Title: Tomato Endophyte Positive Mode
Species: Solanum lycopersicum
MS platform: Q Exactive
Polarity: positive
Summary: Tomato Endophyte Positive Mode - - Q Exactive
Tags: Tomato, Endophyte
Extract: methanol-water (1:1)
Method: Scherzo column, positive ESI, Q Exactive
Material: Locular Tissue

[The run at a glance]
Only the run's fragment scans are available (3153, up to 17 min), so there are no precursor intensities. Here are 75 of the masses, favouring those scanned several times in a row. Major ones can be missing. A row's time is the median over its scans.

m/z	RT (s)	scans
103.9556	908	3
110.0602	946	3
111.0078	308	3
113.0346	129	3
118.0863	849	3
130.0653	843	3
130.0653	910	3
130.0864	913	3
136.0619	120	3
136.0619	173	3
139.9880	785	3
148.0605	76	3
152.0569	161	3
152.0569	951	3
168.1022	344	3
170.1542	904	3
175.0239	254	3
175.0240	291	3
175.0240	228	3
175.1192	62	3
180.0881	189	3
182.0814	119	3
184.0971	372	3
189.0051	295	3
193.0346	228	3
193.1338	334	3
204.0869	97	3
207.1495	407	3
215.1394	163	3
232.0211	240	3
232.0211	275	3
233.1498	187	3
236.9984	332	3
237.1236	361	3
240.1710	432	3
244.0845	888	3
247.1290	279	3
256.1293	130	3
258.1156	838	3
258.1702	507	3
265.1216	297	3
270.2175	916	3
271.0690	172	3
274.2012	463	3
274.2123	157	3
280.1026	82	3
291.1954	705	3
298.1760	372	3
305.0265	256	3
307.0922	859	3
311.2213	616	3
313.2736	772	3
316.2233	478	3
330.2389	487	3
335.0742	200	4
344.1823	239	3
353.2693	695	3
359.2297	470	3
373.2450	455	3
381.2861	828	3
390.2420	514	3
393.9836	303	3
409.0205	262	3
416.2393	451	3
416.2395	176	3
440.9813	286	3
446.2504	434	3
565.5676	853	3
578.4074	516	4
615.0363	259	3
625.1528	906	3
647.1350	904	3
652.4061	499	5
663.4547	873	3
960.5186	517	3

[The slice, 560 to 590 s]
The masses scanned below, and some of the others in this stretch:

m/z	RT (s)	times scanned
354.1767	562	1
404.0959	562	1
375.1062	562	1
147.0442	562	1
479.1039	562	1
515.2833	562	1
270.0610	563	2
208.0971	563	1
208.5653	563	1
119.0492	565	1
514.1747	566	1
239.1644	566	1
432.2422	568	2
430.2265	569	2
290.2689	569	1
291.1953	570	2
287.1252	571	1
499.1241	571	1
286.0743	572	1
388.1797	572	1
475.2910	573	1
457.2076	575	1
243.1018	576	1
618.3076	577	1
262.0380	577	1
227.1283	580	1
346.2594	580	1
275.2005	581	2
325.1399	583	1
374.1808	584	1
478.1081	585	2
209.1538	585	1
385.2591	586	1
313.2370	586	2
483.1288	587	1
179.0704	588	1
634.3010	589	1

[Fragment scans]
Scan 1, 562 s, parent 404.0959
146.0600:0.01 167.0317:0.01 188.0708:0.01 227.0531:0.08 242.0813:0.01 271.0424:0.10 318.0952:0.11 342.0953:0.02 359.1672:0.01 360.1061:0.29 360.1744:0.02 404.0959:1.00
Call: Ion C17H19NNaO9+, likely [M+Na]+ of C17H19NO9; structure open. Estimated probability 0.99.

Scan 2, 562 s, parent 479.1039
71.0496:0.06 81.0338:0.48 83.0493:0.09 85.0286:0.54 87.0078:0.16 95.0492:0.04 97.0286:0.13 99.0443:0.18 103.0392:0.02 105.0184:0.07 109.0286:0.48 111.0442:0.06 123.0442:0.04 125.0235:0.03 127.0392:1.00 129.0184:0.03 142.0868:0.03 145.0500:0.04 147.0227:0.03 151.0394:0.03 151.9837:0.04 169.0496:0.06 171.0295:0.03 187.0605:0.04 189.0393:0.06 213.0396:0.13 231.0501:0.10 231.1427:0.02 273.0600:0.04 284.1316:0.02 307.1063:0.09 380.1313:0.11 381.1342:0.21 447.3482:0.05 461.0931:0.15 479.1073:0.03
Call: Tentative composition C18H23O15+. Estimated probability 0.77.

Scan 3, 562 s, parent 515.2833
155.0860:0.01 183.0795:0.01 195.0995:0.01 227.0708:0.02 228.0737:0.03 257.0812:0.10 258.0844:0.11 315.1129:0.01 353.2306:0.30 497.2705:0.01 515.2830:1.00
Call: Ion C24H44NaO10+, likely [M+Na]+ of C24H44O10; structure open. Estimated probability 0.99.

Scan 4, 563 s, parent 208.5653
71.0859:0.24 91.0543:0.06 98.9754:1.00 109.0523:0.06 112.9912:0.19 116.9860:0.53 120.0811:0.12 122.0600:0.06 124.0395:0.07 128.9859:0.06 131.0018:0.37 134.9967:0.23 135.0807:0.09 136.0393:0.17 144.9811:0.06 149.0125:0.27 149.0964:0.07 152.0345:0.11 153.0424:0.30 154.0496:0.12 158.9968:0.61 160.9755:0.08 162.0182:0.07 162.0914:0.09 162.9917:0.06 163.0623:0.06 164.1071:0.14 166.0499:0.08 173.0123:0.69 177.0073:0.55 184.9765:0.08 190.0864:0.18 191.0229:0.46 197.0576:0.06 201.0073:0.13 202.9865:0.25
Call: No annotation.

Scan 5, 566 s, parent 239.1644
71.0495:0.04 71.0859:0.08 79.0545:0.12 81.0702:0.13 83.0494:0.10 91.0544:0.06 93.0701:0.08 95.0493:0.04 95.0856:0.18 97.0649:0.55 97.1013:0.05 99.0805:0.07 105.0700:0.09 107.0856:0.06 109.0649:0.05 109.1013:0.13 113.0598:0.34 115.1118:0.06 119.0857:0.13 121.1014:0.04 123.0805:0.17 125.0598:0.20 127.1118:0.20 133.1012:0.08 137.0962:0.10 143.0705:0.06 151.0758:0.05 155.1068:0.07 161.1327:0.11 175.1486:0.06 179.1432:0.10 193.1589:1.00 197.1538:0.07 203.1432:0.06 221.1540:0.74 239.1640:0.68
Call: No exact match. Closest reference: 2-(6-hydroxy-6-methyloctyl)-2H-furan-5-one, CCC(C)(O)CCCCCC1C=CC(=O)O1 ([M+H-H2O]+ 209.1536), shifted by +30.0106 (+CH2O). That gives C14H23O3+. Treat the relationship as a lead only.

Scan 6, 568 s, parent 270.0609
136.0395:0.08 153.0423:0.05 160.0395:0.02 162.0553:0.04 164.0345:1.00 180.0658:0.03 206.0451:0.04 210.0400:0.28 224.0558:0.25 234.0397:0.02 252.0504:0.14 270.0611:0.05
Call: Ion C11H12NO7+, likely [M+H]+ of C11H11NO7; structure open. Estimated probability 1.00. Likely class: Carboxylic acids and derivatives.
Structure candidates for C11H11NO7 [M+H]+, most likely first:
- O=C(O)CC(Nc1cc(C(=O)O)ccc1O)C(=O)O, p=0.49
- not listed, p=0.51

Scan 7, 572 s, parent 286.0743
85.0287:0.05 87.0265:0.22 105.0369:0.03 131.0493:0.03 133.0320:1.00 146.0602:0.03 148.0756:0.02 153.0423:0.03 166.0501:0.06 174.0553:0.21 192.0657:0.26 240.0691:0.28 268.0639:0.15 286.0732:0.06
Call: Ion C12H16NO5S+, likely [M+H]+ of C12H15NO5S; structure open. Estimated probability 0.99.
Structure candidates for C12H15NO5S [M+H]+, most likely first:
- CSCCC(Nc1cc(C(=O)O)ccc1O)C(=O)O (in silico), p=0.17
- CSCCC(Nc1c(O)cccc1C(=O)O)C(=O)O (in silico), p=0.03
- not listed, p=0.80

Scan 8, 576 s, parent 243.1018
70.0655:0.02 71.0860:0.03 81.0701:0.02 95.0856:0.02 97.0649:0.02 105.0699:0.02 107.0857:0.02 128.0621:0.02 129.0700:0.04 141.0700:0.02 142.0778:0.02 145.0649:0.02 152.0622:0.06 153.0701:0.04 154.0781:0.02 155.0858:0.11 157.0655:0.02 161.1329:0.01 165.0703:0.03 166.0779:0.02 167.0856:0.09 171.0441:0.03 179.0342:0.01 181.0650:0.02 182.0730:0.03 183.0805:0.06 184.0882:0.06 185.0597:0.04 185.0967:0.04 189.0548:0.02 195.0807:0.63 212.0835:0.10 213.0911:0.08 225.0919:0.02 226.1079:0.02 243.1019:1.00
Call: The ion is C15H15O3+. Estimated probability 0.99.

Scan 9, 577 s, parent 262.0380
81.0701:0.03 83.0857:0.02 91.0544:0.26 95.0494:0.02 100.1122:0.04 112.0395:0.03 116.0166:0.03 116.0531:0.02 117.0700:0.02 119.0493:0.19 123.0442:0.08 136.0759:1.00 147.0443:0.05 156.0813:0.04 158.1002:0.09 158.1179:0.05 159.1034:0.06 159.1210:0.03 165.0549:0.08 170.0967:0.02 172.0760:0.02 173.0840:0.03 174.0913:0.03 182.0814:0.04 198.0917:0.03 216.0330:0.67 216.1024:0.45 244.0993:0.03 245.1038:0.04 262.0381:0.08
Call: [M+H]+ of C9H11NO6S, probably tyrosine O-sulfate, NC(Cc1ccc(OS(=O)(=O)O)cc1)C(=O)O. Estimated probability 0.74. Likely class: Carboxylic acids and derivatives.
Structure candidates for C9H11NO6S [M+H]+, most likely first:
- tyrosine O-sulfate, NC(Cc1ccc(OS(=O)(=O)O)cc1)C(=O)O, p=0.74
- not listed, p=0.26

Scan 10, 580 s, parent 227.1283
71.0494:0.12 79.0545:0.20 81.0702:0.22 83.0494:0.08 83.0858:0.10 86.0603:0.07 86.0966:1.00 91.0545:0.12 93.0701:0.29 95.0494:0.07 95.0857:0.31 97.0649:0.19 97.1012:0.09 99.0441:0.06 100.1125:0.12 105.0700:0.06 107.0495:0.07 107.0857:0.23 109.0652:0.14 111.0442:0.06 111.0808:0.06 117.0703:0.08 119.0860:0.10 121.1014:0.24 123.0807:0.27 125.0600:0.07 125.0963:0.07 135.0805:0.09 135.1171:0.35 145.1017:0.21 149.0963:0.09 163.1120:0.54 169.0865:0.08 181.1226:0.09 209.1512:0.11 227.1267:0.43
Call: Neutral losses: CH2O2 + H2O to 163.1120, C5H8O4 to 95.0857, C6H10O4 to 81.0702. Fragments with one fitting formula: 163.1120 C11H15O+, 135.1171 C10H15+, 95.0857 C7H11+, 93.0701 C7H9+, 86.0966 C5H12N+. Often a marker: 86.0966 (leucine or isoleucine immonium); isomers are possible.

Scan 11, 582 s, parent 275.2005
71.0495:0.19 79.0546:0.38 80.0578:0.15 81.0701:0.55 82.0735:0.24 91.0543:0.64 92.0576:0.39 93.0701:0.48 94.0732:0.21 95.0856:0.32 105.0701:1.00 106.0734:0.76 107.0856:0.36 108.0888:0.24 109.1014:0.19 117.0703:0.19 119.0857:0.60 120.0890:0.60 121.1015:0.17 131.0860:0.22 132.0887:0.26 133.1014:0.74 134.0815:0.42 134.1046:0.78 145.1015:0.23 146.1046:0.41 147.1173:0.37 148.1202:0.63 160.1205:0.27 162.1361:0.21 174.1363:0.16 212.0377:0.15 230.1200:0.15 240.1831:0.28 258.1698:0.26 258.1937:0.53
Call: Fragments with one fitting formula: 133.1014 C10H13+, 119.0857 C9H11+, 105.0701 C8H9+, 91.0543 C7H7+, 81.0701 C6H9+. Often a marker: 91.0543 (benzyl or tropylium); isomers are possible.

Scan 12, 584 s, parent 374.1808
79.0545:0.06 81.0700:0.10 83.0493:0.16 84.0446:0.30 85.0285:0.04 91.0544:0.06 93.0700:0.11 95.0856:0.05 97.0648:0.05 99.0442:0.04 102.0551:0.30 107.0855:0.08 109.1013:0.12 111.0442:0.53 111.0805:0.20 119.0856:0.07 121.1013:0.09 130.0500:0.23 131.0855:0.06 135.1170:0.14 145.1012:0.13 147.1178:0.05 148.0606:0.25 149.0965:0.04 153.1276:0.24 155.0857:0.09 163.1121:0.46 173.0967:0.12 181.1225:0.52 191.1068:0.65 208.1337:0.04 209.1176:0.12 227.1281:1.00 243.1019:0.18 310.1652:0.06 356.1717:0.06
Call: The ion is C17H28NO8+. Estimated probability 1.00. Likely class: Carboxylic acids and derivatives.

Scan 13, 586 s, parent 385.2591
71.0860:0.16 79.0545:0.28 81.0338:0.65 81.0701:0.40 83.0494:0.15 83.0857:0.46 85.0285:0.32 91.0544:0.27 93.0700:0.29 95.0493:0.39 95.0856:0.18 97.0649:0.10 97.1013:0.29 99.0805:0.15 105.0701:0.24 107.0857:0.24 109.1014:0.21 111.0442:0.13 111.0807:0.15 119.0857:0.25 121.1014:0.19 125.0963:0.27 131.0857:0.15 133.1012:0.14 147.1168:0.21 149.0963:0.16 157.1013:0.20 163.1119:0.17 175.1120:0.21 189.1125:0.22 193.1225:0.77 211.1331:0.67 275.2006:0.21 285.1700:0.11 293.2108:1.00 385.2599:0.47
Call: The ion is C21H37O6+. Estimated probability 0.98.

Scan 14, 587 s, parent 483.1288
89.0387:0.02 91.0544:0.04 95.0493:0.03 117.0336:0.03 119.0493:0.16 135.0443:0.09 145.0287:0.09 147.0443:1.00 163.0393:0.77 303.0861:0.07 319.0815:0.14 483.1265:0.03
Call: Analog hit: 4-Caffeoyl-5-feruloylquinic acid | COc1cc(C=CC(=O)OC2CC(O)(C(=O)O)CC(O)C2OC(=O)C=Cc2ccc(O)c(O)c2)ccc1O | [M+H-H2O]+ | delta -30.0106 | -CH2O. Ion formula C25H23O10+. Treat the relationship as a lead only.

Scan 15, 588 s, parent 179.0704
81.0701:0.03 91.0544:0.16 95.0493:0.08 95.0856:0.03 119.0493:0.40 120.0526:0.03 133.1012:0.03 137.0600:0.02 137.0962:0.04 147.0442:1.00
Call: [M+H]+ of C10H10O3; probably Methyl 4-hydroxycinnamate, COC(=O)C=Cc1ccc(O)cc1 or a near isomer. Estimated probability 0.74.
Structure candidates for C10H10O3 [M+H]+, most likely first:
- Methyl 4-hydroxycinnamate, COC(=O)C=Cc1ccc(O)cc1, p=0.33
- methyl (2E)-3-(3-hydroxyphenyl)acrylate, COC(=O)C=Cc1cccc(O)c1, p=0.04
- not listed, p=0.63

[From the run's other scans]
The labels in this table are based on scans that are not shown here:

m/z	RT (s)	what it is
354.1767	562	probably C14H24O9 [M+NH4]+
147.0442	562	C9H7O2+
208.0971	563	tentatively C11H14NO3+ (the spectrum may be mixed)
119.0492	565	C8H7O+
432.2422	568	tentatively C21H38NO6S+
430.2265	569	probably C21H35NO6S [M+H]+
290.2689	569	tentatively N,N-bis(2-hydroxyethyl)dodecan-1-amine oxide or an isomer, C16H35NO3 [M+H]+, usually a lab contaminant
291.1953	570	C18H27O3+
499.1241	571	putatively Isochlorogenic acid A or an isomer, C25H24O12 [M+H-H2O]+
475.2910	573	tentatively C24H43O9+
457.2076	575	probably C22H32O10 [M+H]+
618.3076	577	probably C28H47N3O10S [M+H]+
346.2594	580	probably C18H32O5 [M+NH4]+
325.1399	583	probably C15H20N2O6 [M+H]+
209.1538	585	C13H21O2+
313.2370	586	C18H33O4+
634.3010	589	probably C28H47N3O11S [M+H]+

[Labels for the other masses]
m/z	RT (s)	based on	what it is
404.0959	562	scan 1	probably C17H19NO9 [M+Na]+
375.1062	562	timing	probably [M+K]+ of the molecule that gives 354.1767 (C14H24O9)
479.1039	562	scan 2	tentatively C18H23O15+
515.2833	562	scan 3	probably C24H44O10 [M+Na]+
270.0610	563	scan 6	probably C11H11NO7 [M+H]+
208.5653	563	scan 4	unassigned
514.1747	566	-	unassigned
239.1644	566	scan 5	C14H23O3+
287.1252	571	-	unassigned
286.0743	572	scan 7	probably C12H15NO5S [M+H]+
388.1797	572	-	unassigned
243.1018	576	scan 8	C15H15O3+
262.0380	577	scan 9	likely tyrosine O-sulfate, C9H11NO6S [M+H]+
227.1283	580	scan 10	unassigned
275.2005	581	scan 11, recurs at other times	unassigned (perhaps background, or a peak's tail)
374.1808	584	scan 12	C17H28NO8+
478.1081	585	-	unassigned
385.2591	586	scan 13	C21H37O6+
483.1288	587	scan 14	C25H23O10+
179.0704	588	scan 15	likely Methyl 4-hydroxycinnamate or an isomer, C10H10O3 [M+H]+

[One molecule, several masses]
- At 562 s, 2 masses probably come from one molecule, C14H24O9: 354.1767 [M+NH4]+ and 375.1062 [M+K]+.